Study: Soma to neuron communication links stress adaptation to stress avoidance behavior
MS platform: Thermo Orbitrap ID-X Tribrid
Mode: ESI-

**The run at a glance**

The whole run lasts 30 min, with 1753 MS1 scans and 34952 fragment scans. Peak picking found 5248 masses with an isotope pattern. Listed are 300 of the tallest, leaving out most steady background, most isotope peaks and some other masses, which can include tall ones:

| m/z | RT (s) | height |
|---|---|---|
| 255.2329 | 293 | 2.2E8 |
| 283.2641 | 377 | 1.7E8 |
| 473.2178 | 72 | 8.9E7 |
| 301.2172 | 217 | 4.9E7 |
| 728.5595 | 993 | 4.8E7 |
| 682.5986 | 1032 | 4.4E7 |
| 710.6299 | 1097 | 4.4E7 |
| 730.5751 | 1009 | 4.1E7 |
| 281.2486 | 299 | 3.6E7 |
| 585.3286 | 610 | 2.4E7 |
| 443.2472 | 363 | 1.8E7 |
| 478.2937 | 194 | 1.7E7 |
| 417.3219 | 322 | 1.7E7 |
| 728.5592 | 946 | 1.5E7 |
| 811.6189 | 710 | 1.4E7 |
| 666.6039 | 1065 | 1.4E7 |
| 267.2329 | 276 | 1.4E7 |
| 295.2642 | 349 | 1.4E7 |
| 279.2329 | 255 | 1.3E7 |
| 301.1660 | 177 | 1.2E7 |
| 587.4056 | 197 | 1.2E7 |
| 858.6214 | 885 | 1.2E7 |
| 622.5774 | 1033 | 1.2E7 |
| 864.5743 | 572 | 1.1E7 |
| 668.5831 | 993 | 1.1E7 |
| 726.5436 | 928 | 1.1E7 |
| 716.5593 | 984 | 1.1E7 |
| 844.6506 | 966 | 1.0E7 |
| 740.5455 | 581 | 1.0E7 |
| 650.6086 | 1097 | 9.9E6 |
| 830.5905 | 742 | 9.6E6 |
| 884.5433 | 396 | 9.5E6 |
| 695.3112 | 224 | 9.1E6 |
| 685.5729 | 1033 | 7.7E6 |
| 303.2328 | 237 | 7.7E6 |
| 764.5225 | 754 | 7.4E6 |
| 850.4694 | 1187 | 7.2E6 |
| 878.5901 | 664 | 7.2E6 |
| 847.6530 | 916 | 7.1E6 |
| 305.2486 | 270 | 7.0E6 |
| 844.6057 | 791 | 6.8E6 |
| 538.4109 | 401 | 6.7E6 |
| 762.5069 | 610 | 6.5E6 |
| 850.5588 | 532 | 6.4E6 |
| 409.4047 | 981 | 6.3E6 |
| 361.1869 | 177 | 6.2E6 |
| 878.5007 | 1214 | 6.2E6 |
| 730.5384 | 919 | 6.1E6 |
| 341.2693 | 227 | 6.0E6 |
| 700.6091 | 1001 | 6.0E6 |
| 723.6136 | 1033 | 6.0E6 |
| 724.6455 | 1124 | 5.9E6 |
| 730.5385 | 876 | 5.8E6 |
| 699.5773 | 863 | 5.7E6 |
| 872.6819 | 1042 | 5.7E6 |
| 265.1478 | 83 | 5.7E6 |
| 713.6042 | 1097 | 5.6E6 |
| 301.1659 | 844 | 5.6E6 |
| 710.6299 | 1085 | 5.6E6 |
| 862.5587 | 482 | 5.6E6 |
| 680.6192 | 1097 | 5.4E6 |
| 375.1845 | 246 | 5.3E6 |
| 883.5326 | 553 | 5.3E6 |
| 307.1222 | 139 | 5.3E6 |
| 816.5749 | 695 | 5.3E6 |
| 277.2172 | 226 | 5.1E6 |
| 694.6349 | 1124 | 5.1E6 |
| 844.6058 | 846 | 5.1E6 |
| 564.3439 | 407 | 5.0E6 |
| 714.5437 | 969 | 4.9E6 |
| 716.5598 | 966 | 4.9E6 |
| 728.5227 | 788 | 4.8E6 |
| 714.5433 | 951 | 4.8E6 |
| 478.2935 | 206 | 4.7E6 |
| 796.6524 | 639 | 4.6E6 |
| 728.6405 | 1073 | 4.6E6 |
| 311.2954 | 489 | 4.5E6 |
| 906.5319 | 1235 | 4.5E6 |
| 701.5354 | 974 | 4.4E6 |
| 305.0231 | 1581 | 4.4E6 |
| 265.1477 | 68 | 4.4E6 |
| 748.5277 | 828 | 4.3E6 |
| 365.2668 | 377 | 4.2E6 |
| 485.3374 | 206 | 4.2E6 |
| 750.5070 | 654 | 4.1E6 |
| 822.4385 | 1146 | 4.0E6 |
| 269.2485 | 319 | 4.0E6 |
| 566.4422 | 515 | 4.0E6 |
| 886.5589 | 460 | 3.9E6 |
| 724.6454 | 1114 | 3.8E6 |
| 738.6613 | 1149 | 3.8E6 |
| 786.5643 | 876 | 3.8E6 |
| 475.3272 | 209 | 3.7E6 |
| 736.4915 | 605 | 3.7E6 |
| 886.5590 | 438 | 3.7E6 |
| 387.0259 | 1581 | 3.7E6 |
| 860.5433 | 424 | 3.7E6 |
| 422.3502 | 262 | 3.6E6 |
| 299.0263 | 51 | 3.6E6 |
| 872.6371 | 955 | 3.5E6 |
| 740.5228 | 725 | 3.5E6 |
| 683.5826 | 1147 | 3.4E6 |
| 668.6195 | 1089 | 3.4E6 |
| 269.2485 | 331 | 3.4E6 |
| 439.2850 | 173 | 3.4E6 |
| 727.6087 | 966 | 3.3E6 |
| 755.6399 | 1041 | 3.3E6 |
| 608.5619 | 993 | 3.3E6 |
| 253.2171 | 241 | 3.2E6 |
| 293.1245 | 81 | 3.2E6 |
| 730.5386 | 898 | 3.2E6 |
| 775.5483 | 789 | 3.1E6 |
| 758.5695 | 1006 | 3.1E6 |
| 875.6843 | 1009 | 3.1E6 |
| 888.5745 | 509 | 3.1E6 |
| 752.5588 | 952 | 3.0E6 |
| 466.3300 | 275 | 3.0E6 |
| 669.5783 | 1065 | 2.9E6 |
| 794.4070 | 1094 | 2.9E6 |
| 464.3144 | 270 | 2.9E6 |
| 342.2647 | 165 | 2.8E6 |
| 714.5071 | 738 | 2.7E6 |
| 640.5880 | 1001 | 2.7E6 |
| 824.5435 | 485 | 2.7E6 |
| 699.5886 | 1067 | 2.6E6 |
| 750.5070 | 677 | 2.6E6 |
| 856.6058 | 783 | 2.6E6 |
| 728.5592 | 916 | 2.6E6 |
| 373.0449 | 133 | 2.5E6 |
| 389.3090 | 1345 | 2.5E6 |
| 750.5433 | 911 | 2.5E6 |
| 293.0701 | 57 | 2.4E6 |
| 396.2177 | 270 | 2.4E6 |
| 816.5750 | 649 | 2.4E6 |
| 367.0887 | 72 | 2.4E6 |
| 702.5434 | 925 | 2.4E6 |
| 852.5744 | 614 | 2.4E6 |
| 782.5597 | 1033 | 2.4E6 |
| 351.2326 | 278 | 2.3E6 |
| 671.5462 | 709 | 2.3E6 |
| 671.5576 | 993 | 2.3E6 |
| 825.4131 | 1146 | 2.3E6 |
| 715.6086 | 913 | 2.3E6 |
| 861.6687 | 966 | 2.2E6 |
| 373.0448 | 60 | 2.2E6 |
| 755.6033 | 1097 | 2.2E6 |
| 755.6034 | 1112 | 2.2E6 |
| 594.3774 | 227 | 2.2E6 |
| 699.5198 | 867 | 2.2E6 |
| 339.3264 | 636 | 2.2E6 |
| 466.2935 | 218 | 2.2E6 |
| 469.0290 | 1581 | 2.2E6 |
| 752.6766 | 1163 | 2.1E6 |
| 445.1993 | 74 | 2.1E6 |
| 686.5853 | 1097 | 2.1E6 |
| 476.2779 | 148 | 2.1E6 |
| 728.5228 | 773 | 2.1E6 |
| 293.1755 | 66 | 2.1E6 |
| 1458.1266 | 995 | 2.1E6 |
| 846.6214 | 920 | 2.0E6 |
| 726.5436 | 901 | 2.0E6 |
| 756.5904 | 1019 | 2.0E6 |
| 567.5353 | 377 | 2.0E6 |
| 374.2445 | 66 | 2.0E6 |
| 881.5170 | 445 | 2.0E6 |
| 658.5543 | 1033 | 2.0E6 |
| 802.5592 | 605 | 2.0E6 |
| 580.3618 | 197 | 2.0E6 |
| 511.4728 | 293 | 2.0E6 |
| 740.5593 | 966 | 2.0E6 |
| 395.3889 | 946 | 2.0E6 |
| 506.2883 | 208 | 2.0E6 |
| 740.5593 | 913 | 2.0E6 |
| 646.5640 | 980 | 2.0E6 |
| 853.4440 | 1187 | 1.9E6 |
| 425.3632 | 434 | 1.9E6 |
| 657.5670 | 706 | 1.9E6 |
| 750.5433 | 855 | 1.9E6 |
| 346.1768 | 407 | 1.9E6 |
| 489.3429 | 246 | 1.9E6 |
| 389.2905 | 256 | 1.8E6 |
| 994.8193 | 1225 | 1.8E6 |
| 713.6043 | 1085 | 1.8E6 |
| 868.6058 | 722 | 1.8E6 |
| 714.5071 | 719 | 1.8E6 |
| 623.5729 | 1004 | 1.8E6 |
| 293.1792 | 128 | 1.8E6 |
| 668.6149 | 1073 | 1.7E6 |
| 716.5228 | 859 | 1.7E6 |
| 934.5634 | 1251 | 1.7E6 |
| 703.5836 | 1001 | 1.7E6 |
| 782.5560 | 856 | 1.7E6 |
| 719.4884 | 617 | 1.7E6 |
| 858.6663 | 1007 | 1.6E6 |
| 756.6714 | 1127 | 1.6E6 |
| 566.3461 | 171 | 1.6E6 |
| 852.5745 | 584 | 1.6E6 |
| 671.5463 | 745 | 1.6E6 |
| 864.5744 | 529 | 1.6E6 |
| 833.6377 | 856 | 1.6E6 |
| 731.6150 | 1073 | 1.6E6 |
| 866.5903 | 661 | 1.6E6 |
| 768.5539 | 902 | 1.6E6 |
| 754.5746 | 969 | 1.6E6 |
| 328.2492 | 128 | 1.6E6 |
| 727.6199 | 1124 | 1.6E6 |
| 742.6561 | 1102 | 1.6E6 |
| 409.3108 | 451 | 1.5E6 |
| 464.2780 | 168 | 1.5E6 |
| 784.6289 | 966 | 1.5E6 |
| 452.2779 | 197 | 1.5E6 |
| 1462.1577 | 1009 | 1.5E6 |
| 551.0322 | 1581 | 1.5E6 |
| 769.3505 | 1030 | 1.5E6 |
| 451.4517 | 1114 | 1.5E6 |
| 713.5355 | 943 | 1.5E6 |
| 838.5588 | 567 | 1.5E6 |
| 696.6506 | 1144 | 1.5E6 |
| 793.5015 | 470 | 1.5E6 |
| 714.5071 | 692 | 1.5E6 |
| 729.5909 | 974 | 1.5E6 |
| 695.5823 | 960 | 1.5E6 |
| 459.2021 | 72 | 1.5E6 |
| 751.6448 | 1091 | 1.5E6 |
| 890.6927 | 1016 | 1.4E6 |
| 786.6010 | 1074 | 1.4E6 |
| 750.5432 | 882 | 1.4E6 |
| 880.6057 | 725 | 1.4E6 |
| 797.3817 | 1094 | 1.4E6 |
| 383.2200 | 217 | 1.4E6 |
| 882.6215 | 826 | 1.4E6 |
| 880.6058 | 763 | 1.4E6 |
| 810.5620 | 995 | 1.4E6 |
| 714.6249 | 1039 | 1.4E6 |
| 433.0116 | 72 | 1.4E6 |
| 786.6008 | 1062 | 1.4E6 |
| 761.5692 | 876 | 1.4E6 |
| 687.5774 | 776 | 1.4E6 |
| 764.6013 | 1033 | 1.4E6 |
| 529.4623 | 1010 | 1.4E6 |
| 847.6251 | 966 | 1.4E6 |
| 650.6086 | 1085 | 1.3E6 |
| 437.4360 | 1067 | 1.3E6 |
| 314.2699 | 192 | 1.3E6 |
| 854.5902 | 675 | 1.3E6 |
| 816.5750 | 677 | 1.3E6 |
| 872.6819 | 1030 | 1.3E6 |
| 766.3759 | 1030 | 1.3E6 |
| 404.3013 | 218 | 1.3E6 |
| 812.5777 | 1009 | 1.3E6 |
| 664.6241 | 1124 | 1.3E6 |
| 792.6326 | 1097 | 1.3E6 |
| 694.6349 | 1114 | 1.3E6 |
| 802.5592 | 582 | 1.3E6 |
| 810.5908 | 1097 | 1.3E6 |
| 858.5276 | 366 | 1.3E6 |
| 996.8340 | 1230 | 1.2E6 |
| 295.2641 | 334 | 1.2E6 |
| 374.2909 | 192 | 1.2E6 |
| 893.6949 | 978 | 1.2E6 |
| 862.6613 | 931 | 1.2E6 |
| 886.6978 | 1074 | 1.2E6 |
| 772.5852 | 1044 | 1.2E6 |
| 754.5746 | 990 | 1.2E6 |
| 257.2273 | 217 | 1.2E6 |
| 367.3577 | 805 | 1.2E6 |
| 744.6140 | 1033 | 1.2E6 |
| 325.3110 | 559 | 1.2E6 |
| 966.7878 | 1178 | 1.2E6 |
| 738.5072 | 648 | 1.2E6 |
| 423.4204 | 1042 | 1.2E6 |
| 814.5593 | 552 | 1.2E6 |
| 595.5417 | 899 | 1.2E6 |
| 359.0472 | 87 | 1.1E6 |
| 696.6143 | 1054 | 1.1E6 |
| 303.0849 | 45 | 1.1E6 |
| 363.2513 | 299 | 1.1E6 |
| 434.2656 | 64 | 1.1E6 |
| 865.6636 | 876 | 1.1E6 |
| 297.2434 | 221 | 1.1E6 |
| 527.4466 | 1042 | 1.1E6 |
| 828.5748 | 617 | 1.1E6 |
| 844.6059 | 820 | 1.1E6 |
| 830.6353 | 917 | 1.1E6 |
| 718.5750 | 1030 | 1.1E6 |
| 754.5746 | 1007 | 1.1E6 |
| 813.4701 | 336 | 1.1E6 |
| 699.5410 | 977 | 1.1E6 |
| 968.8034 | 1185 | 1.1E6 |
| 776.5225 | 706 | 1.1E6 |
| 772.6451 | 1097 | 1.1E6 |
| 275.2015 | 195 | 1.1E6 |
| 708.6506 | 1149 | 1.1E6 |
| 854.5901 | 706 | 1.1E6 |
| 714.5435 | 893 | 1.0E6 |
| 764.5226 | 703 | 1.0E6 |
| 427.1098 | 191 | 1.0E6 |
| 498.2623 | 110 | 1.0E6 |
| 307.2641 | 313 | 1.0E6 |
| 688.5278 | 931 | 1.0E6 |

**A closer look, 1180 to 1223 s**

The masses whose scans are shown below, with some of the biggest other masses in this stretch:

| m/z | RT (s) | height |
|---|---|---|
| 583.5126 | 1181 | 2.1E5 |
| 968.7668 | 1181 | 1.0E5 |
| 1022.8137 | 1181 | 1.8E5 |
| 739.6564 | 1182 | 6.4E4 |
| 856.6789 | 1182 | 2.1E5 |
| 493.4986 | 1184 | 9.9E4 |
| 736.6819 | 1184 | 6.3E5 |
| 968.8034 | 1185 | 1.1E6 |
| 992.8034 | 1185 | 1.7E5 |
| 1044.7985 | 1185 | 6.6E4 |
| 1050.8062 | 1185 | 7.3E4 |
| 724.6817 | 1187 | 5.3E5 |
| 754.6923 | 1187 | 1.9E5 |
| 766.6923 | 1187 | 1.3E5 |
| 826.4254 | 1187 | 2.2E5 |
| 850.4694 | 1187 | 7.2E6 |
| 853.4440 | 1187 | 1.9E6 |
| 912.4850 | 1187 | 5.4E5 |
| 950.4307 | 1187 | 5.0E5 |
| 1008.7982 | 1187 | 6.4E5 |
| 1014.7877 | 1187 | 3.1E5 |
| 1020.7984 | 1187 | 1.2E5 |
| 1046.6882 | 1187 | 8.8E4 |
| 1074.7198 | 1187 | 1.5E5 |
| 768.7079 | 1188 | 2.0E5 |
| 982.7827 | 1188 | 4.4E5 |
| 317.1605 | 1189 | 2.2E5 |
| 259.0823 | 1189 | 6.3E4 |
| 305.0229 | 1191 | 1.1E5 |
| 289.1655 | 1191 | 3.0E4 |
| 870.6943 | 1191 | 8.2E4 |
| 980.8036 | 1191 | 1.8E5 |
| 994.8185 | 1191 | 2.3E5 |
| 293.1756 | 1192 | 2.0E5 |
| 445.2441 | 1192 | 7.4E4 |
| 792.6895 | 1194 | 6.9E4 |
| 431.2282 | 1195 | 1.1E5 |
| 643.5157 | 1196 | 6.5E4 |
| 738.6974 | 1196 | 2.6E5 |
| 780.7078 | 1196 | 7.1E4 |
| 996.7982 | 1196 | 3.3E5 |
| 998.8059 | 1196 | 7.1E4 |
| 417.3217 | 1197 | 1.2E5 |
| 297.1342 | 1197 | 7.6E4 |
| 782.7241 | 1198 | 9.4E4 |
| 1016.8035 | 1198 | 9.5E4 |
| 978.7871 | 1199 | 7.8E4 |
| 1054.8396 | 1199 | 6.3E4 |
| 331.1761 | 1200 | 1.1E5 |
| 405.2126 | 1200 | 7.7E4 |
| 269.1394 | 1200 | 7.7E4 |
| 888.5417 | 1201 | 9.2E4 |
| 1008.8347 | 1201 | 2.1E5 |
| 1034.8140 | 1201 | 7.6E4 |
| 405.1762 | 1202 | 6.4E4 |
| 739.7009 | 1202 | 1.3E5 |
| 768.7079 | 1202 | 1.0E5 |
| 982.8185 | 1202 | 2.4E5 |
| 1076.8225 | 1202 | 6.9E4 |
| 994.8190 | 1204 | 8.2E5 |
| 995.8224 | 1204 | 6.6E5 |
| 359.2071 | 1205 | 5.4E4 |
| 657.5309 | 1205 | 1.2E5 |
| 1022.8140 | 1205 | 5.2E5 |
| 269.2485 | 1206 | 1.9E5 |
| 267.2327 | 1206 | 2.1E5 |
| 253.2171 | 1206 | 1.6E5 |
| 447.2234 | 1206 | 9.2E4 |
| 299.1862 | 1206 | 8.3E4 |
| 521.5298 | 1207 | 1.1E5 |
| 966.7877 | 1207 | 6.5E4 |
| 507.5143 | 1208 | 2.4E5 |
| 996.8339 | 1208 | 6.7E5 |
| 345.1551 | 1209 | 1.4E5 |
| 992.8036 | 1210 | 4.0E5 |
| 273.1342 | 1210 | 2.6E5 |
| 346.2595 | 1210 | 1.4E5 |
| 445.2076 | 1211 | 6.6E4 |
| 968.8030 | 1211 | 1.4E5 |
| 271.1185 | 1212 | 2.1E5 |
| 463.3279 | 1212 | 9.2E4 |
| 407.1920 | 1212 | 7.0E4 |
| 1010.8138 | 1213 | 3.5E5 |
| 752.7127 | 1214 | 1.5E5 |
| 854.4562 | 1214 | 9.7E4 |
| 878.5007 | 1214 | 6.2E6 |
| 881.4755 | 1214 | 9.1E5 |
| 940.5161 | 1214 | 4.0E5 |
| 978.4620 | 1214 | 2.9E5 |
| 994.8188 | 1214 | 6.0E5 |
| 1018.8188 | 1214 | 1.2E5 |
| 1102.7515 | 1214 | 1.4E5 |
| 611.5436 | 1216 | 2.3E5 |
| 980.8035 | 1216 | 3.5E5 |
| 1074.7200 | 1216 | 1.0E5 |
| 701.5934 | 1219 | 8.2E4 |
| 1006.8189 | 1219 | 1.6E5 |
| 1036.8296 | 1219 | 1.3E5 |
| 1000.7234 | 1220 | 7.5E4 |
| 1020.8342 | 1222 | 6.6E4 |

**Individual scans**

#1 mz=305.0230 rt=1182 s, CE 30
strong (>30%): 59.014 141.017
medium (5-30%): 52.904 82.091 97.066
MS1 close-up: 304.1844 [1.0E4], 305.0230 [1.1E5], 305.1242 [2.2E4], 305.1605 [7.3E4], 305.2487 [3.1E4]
Likely salt cluster ion: C8H12O8Na3-. This scan alone may not settle the call. Estimated probability 0.95. The spectrum may be mixed.

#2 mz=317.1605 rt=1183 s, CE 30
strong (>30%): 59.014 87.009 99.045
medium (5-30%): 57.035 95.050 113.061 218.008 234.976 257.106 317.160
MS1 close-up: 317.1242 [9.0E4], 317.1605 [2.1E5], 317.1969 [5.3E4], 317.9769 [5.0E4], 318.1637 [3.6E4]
Tentative composition C15H25O7-. Estimated probability 0.84.
Peak formulas, by exact mass:
317.160 C15H25O7- precursor
113.061 C6H9O2-
99.045 C5H7O2-
95.050 C6H7O-
87.009 C3H3O3-
59.014 C2H3O2-
57.035 C3H5O-

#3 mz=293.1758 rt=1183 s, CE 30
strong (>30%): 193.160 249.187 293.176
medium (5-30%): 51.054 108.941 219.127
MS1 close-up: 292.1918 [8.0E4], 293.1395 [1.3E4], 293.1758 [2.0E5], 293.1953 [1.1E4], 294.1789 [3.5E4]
C17H25O4-; most likely C17H26O4 as [M-H]-. No structure assigned. Estimated probability 0.70.
Peak formulas, by exact mass:
293.176 C17H25O4- precursor
193.160 C13H21O- (C4H4O3 lost)

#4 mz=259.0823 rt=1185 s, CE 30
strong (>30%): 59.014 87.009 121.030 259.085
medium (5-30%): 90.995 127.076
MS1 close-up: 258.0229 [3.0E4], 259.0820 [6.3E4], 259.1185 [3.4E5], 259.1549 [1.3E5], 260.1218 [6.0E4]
Tentative composition C11H15O7-. Estimated probability 0.85. The spectrum may be mixed.
Peak formulas, by exact mass:
259.085 C11H15O7- precursor
127.076 C7H11O2- (C4H4O5 lost)
121.030 C7H5O2- (C4H10O5 lost)
87.009 C3H3O3- (C8H12O4 lost)
59.014 C2H3O2-

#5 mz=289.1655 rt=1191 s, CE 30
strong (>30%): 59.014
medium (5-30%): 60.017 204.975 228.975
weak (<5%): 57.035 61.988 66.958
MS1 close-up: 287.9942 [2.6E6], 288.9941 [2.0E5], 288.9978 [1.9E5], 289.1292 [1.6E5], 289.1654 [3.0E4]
Tentative composition C14H25O6-. Another ion of the same compound would help confirm this. Estimated probability 0.85. The spectrum may be mixed.
Peak formulas, by exact mass:
59.014 C2H3O2-
57.035 C3H5O-

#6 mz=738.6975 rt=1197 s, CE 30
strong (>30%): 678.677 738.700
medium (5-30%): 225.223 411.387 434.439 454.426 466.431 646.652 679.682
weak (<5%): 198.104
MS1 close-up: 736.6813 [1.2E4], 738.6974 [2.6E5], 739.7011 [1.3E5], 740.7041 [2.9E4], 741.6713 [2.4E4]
C46H92NO5-; most likely C44H89NO3 as [M+CH3COO]-. No structure assigned. Estimated probability 0.97.
Peak formulas, by exact mass:
738.700 C46H92NO5- precursor
678.677 C44H88NO3- (C2H4O2 lost)
646.652 C43H84NO2- (C3H8O3 lost)
454.426 C28H56NO3-
225.223 C15H29O-

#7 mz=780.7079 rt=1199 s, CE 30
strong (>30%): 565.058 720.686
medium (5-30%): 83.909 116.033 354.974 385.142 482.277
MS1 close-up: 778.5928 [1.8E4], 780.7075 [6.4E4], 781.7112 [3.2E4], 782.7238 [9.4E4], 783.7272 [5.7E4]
Probably Cer 46:1;O3, C46H91NO4, as [M+CH3COO]-.

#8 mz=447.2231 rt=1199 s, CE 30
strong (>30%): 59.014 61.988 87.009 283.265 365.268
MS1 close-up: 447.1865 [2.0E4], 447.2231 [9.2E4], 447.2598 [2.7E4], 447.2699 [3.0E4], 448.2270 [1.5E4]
Tentative composition C21H35O10-. This scan alone may not settle the call. Estimated probability 0.77.
Peak formulas, by exact mass:
87.009 C3H3O3-
59.014 C2H3O2-

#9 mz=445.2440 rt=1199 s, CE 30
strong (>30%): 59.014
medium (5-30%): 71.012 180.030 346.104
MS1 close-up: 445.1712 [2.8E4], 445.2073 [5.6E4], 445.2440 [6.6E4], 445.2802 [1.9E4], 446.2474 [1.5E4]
Tentative composition C22H37O9-. This scan alone may not settle the call. Estimated probability 0.89. The spectrum may be mixed.
Peak formulas, by exact mass:
59.014 C2H3O2-

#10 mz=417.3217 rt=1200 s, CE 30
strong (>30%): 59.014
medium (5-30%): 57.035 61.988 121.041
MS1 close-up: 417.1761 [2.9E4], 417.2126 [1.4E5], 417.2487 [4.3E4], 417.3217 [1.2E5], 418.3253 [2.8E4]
Composition C23H45O6-; not identified further. Estimated probability 0.93.
Peak formulas, by exact mass:
59.014 C2H3O2-
57.035 C3H5O-

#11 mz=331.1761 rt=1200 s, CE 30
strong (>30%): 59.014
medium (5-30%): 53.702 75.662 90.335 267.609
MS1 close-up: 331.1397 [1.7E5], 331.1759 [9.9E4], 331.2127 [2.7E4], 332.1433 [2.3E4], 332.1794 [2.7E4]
Composition C16H27O7-; not identified further. This scan alone may not settle the call. Estimated probability 0.96. The spectrum may be mixed.
Peak formulas, by exact mass:
59.014 C2H3O2-

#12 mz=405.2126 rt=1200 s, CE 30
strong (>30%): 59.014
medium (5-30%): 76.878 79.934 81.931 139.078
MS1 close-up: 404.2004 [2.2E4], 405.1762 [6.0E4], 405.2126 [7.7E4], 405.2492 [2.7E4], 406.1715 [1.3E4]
Tentative composition C19H33O9-. This scan alone may not settle the call. The spectrum may be mixed.

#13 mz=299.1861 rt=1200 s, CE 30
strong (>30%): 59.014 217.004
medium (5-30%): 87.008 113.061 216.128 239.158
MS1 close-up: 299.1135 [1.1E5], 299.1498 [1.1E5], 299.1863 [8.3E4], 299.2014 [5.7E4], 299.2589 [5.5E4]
Tentative composition C16H27O5-. This scan alone may not settle the call. The spectrum may be mixed.

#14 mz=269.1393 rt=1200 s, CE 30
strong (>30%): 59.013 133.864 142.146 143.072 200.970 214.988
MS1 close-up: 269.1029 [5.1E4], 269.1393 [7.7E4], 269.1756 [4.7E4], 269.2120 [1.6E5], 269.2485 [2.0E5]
Tentative composition C14H21O5-. This scan alone may not settle the call. The spectrum may be mixed.

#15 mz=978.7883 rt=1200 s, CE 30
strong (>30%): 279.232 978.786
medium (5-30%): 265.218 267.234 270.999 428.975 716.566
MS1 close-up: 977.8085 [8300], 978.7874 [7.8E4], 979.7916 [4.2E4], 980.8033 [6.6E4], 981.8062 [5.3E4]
Tentative composition C58H109NO8P-. Another ion of the same compound would help confirm this. Estimated probability 0.54.
Peak formulas, by exact mass:
978.786 C58H109NO8P- precursor
279.232 C18H31O2-
265.218 C17H29O2-

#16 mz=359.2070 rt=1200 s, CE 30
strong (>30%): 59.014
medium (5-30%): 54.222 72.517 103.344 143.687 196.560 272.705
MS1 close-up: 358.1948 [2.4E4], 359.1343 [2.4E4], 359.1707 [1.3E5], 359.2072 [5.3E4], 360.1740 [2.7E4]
Tentative composition C18H31O7-. This scan alone may not settle the call. Estimated probability 0.88. The spectrum may be mixed.
Peak formulas, by exact mass:
59.014 C2H3O2-

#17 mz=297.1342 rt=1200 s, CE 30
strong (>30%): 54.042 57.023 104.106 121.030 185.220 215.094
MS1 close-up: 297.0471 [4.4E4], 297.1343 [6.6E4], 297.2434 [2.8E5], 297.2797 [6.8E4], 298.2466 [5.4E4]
Tentative composition C15H21O6-. This scan alone may not settle the call. The spectrum may be mixed.

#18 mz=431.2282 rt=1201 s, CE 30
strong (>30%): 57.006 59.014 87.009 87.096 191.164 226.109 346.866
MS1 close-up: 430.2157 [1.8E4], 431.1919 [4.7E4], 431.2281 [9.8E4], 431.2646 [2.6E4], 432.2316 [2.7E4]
Composition C21H35O9-; not identified further. This scan alone may not settle the call.

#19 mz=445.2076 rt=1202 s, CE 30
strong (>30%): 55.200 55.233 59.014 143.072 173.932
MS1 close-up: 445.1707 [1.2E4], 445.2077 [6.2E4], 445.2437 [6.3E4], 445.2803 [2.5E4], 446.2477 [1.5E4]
Tentative composition C21H33O10-. This scan alone may not settle the call. Estimated probability 0.77. The spectrum may be mixed.
Peak formulas, by exact mass:
143.072 C7H11O3-
59.014 C2H3O2-

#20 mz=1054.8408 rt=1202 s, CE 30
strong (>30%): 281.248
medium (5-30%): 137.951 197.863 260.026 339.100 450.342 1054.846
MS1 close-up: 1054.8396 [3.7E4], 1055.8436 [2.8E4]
Tentative composition C61H117NO10P-. Another ion of the same compound would help confirm this. Estimated probability 0.79.
Peak formulas, by exact mass:
1054.846 C61H117NO10P- precursor
339.100 C16H20O6P-
281.248 C18H33O2-

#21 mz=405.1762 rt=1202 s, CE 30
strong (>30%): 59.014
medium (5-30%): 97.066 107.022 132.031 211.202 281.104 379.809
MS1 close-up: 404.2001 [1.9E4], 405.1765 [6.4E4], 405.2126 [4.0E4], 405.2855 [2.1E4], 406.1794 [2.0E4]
Composition C18H29O10-; not identified further. This scan alone may not settle the call. Estimated probability 0.93. The spectrum may be mixed.
Peak formulas, by exact mass:
97.066 C6H9O-
59.014 C2H3O2-

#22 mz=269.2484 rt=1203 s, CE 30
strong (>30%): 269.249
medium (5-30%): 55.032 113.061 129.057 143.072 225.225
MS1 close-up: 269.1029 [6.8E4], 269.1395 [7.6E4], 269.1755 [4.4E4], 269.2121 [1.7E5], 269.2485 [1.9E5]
Tentative composition C17H33O2-. This scan alone may not settle the call. The spectrum may be mixed.

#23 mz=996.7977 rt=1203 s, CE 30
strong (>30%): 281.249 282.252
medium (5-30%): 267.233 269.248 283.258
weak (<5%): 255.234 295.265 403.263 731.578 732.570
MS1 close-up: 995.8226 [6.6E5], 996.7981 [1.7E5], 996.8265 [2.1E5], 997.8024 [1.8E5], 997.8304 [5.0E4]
C58H111NO9P-; most likely C58H112NO9P as [M-H]-. No structure assigned. Estimated probability 0.79. Class: Glycerophospholipids. The spectrum may be mixed.
Ranked candidates for C58H112NO9P [M-H]-:
CCCCCCC=CCCCCCCCCCC(=O)OCC(COP(=O)(O)OCCNC(=O)CCCCCCCCCCCCCCCCC)OC(=O)CCCCCCCCCCCCCCCC (22%)
CCCCCCCCC=CCCCCCCCC(=O)OC(COC(=O)CCCCCCCCCCCCCCCC)COP(=O)(O)OCCNC(=O)CCCCCCCCCCCCCCCCC (17%)
none of these (61%)
Peak formulas, by exact mass:
281.249 C18H33O2-
269.248 C17H33O2-
267.233 C17H31O2-

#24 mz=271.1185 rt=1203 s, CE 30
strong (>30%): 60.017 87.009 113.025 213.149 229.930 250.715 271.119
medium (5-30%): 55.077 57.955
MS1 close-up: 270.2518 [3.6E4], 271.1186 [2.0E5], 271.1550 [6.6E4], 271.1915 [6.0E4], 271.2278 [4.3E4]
Composition C13H19O6-; not identified further. This scan alone may not settle the call. The spectrum may be mixed.

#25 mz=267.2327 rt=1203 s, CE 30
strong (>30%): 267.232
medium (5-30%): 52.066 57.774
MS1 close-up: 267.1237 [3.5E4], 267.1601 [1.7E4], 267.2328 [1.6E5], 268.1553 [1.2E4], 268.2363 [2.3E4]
Composition C17H31O2-; not identified further. May be an in-source fragment.

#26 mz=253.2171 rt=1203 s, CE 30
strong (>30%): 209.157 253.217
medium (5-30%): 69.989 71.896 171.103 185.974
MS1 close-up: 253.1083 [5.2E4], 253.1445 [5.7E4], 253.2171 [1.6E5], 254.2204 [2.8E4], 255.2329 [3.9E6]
C16H29O2-; most likely C16H30O2 as [M-H]-. No structure assigned.

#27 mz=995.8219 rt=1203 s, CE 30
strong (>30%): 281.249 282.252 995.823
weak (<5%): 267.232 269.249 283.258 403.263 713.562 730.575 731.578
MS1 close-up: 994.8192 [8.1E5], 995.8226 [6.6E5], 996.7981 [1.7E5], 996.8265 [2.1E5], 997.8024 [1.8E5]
Tentatively CCCCCCC=CCCCCCCCCCC(=O)OC(COC=CCCCCCCCCCCCCCCCCCCCCCCCCCC)COP(=O)(O)OCCNC(=O)CCCCCCC or a related isomer (C59H114NO8P, [M-H]-). Estimated probability 0.52. Class: Glycerophospholipids. What was isolated is the M+1 isotope of that ion.

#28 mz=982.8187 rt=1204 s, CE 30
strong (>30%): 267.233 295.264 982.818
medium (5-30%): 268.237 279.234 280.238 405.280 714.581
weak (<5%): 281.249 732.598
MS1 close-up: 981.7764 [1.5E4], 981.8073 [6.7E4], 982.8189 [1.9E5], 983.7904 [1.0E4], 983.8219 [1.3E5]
Tentatively the lipid PE 53:1 (C58H114NO8P, [M-H]-). Estimated probability 0.63.
Peak formulas, by exact mass:
982.818 C58H113NO8P- precursor
714.581 C41H81NO6P-
405.280 C28H37O2-
295.264 C19H35O2-
281.249 C18H33O2-
279.234 C18H31O2-
267.233 C17H31O2-

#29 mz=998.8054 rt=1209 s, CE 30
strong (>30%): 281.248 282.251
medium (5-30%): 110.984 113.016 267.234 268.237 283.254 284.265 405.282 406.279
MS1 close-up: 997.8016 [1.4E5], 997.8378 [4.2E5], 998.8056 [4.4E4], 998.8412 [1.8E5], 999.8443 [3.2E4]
C58H111NO9P-; most likely C58H112NO9P as [M-H]-. No structure assigned. What was isolated is the M+2 isotope of that ion. Estimated probability 0.71. The spectrum may be mixed.

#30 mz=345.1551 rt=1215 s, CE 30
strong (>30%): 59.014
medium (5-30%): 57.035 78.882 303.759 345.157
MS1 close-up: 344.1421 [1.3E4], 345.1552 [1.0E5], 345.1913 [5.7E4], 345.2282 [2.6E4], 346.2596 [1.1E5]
Composition C16H25O8-; not identified further. Estimated probability 0.91.
Peak formulas, by exact mass:
345.157 C16H25O8- precursor
59.014 C2H3O2-
57.035 C3H5O-

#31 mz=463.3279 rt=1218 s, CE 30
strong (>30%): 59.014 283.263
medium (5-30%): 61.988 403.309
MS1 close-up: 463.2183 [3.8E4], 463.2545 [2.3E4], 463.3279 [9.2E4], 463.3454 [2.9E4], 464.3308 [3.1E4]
Composition C24H47O8-; not identified further. Another ion of the same compound would help confirm this. Estimated probability 0.91.
Peak formulas, by exact mass:
283.263 C18H35O2- (C6H12O6 lost)
59.014 C2H3O2-

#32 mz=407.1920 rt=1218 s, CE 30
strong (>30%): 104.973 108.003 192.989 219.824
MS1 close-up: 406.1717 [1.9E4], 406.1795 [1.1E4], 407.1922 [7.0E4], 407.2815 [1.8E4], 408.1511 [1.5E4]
Tentative composition C18H31O10-. This scan alone may not settle the call. Much of the strong signal is not assigned to this ion.

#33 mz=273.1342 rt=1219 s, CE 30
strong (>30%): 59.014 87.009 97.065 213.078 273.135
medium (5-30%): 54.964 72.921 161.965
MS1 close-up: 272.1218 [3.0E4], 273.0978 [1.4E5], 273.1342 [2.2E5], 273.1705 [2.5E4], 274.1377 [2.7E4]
Composition C13H21O6-; not identified further. Estimated probability 1.00.
Peak formulas, by exact mass:
273.135 C13H21O6- precursor
213.078 C10H13O5- (C3H8O lost)
87.009 C3H3O3- (C10H18O3 lost)
59.014 C2H3O2-

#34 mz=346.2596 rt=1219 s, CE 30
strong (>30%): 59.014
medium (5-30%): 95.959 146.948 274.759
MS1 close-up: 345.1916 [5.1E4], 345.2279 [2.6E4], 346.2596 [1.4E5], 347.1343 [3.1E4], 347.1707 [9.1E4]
Composition C18H36NO5-; not identified further. Estimated probability 0.97.
Peak formulas, by exact mass:
59.014 C2H3O2-

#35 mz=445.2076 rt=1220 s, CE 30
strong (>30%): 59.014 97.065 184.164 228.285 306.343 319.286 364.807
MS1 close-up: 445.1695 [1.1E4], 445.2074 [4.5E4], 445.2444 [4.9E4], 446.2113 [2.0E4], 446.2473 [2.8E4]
Tentative composition C21H33O10-. Another ion of the same compound would help confirm this. The spectrum may be mixed.

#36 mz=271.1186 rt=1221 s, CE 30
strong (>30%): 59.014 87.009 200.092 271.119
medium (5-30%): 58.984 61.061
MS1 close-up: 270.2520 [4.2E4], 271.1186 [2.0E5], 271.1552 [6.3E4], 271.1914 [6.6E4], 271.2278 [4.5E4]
Tentative composition C13H19O6-. This scan alone may not settle the call. The spectrum may be mixed.

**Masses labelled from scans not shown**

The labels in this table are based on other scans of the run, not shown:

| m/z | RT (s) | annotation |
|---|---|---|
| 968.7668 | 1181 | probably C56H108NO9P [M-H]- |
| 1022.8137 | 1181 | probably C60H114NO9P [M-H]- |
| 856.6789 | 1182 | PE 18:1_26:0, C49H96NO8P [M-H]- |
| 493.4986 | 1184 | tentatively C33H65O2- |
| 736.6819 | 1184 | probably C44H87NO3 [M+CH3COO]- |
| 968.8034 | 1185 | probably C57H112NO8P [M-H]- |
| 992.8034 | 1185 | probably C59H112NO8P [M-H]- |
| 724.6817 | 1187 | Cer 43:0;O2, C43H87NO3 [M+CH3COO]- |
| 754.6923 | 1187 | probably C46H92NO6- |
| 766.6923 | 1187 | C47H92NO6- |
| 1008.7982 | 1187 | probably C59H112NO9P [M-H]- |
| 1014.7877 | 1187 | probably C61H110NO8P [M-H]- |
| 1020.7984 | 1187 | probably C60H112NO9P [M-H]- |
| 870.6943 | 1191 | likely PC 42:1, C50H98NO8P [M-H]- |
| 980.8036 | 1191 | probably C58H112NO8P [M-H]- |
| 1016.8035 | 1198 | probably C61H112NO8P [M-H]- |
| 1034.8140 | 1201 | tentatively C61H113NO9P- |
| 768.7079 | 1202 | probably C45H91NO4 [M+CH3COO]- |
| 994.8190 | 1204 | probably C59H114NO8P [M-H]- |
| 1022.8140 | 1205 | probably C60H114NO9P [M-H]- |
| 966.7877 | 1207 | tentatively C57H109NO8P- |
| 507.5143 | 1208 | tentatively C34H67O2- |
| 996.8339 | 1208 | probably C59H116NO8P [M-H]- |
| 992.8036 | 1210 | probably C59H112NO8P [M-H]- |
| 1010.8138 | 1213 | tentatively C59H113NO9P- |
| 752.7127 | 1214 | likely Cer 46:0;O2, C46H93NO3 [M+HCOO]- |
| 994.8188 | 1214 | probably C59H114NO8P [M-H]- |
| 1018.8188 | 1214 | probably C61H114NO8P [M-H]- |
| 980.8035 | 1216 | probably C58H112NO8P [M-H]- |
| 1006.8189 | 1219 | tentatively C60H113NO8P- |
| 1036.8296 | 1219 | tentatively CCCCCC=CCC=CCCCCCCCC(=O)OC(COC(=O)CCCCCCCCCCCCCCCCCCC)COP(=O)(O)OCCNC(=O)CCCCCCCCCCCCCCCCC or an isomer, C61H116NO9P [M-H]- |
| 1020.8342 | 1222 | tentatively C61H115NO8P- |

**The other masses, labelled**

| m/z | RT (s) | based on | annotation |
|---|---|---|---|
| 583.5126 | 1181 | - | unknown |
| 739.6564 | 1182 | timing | probably [M+NO3]- of the molecule that gives 736.6819 (C44H87NO3) |
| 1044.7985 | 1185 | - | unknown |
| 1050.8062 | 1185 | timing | probably [M-H+CH3COONa]- of the molecule that gives 968.8034 (C57H112NO8P) |
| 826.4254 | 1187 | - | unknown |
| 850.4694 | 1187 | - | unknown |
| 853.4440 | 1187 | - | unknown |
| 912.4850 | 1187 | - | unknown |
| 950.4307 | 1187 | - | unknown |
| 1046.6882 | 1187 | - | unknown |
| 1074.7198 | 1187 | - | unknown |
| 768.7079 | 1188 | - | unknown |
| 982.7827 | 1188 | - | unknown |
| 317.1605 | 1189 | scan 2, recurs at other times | tentatively C15H25O7- (perhaps background, or a peak's tail) |
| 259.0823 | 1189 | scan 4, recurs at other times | tentatively C11H15O7- (the spectrum may be mixed) (perhaps background, or a peak's tail) |
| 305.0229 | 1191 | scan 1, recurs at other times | probably a salt cluster ion (perhaps background, or a peak's tail) |
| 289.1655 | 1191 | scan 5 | tentatively C14H25O6- (the spectrum may be mixed) |
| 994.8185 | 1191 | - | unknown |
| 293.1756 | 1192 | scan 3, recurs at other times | probably C17H26O4 [M-H]- (perhaps background, or a peak's tail) |
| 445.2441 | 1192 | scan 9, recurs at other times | tentatively C22H37O9- (the spectrum may be mixed) (perhaps background, or a peak's tail) |
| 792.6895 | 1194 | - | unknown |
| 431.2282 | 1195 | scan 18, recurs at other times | probably C21H35O9- (perhaps background, or a peak's tail) |
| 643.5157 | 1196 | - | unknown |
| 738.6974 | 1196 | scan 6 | probably C44H89NO3 [M+CH3COO]- |
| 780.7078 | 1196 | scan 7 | likely Cer 46:1;O3, C46H91NO4 [M+CH3COO]- |
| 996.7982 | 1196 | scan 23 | probably C58H112NO9P [M-H]- (the spectrum may be mixed) |
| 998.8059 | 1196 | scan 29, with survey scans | probably an isotope peak of 996.7982 |
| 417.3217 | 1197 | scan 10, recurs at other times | C23H45O6- (perhaps background, or a peak's tail) |
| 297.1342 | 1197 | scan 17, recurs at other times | tentatively C15H21O6- (the spectrum may be mixed) (perhaps background, or a peak's tail) |
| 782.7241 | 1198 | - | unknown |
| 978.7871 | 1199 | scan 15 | tentatively C58H109NO8P- |
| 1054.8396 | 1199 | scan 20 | tentatively C61H117NO10P- |
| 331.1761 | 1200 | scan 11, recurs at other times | probably C16H27O7- (the spectrum may be mixed) (perhaps background, or a peak's tail) |
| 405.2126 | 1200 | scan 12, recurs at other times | tentatively C19H33O9- (the spectrum may be mixed) (perhaps background, or a peak's tail) |
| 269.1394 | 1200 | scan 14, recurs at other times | tentatively C14H21O5- (the spectrum may be mixed) (perhaps background, or a peak's tail) |
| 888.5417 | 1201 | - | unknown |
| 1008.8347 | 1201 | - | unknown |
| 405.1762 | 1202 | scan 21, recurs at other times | probably C18H29O10- (the spectrum may be mixed) (perhaps background, or a peak's tail) |
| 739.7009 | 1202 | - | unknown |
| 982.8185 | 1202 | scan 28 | tentatively PE 53:1, C58H114NO8P [M-H]- |
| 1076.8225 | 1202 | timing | probably [M-H+CH3COONa]- of the molecule that gives 994.8190 (C59H114NO8P) |
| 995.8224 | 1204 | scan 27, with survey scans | probably an isotope peak of 994.8190 |
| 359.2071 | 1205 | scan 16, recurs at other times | tentatively C18H31O7- (the spectrum may be mixed) (perhaps background, or a peak's tail) |
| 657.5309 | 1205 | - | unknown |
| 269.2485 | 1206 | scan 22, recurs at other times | tentatively C17H33O2- (the spectrum may be mixed) (perhaps background, or a peak's tail) |
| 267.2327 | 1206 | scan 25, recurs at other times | probably C17H31O2- (perhaps background, or a peak's tail) |
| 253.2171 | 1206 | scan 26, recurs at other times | probably C16H30O2 [M-H]- (perhaps background, or a peak's tail) |
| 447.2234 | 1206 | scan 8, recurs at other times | tentatively C21H35O10- (perhaps background, or a peak's tail) |
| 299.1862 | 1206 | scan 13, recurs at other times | tentatively C16H27O5- (the spectrum may be mixed) (perhaps background, or a peak's tail) |
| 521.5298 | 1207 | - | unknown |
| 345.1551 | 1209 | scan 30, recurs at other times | C16H25O8- (perhaps background, or a peak's tail) |
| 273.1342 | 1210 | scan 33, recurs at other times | C13H21O6- (perhaps background, or a peak's tail) |
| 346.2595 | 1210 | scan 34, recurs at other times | C18H36NO5- (perhaps background, or a peak's tail) |
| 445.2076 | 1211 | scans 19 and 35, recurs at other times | tentatively C21H33O10- (the spectrum may be mixed) (perhaps background, or a peak's tail) |
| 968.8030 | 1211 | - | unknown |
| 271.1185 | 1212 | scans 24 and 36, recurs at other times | probably C13H19O6- (the spectrum may be mixed) (perhaps background, or a peak's tail) |
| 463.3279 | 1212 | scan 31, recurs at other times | probably C24H47O8- (perhaps background, or a peak's tail) |
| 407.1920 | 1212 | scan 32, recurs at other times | tentatively C18H31O10- (the spectrum may be mixed) (perhaps background, or a peak's tail) |
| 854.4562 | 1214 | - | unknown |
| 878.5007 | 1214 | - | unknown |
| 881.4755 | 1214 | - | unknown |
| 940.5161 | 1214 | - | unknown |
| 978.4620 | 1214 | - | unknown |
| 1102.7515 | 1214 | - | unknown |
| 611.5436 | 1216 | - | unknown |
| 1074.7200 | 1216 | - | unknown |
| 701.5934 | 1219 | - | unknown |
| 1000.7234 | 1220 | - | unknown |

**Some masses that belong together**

- At 1184 s, 2 masses probably come from one molecule, C44H87NO3: 736.6819 [M+CH3COO]- and 739.6564 [M+NO3]-.
- At 1185 s, 2 masses probably come from one molecule, C57H112NO8P: 968.8034 [M-H]- and 1050.8062 [M-H+CH3COONa]-.
- At 1204 s, 2 masses probably come from one molecule, C59H114NO8P: 994.8190 [M-H]- and 1076.8225 [M-H+CH3COONa]-.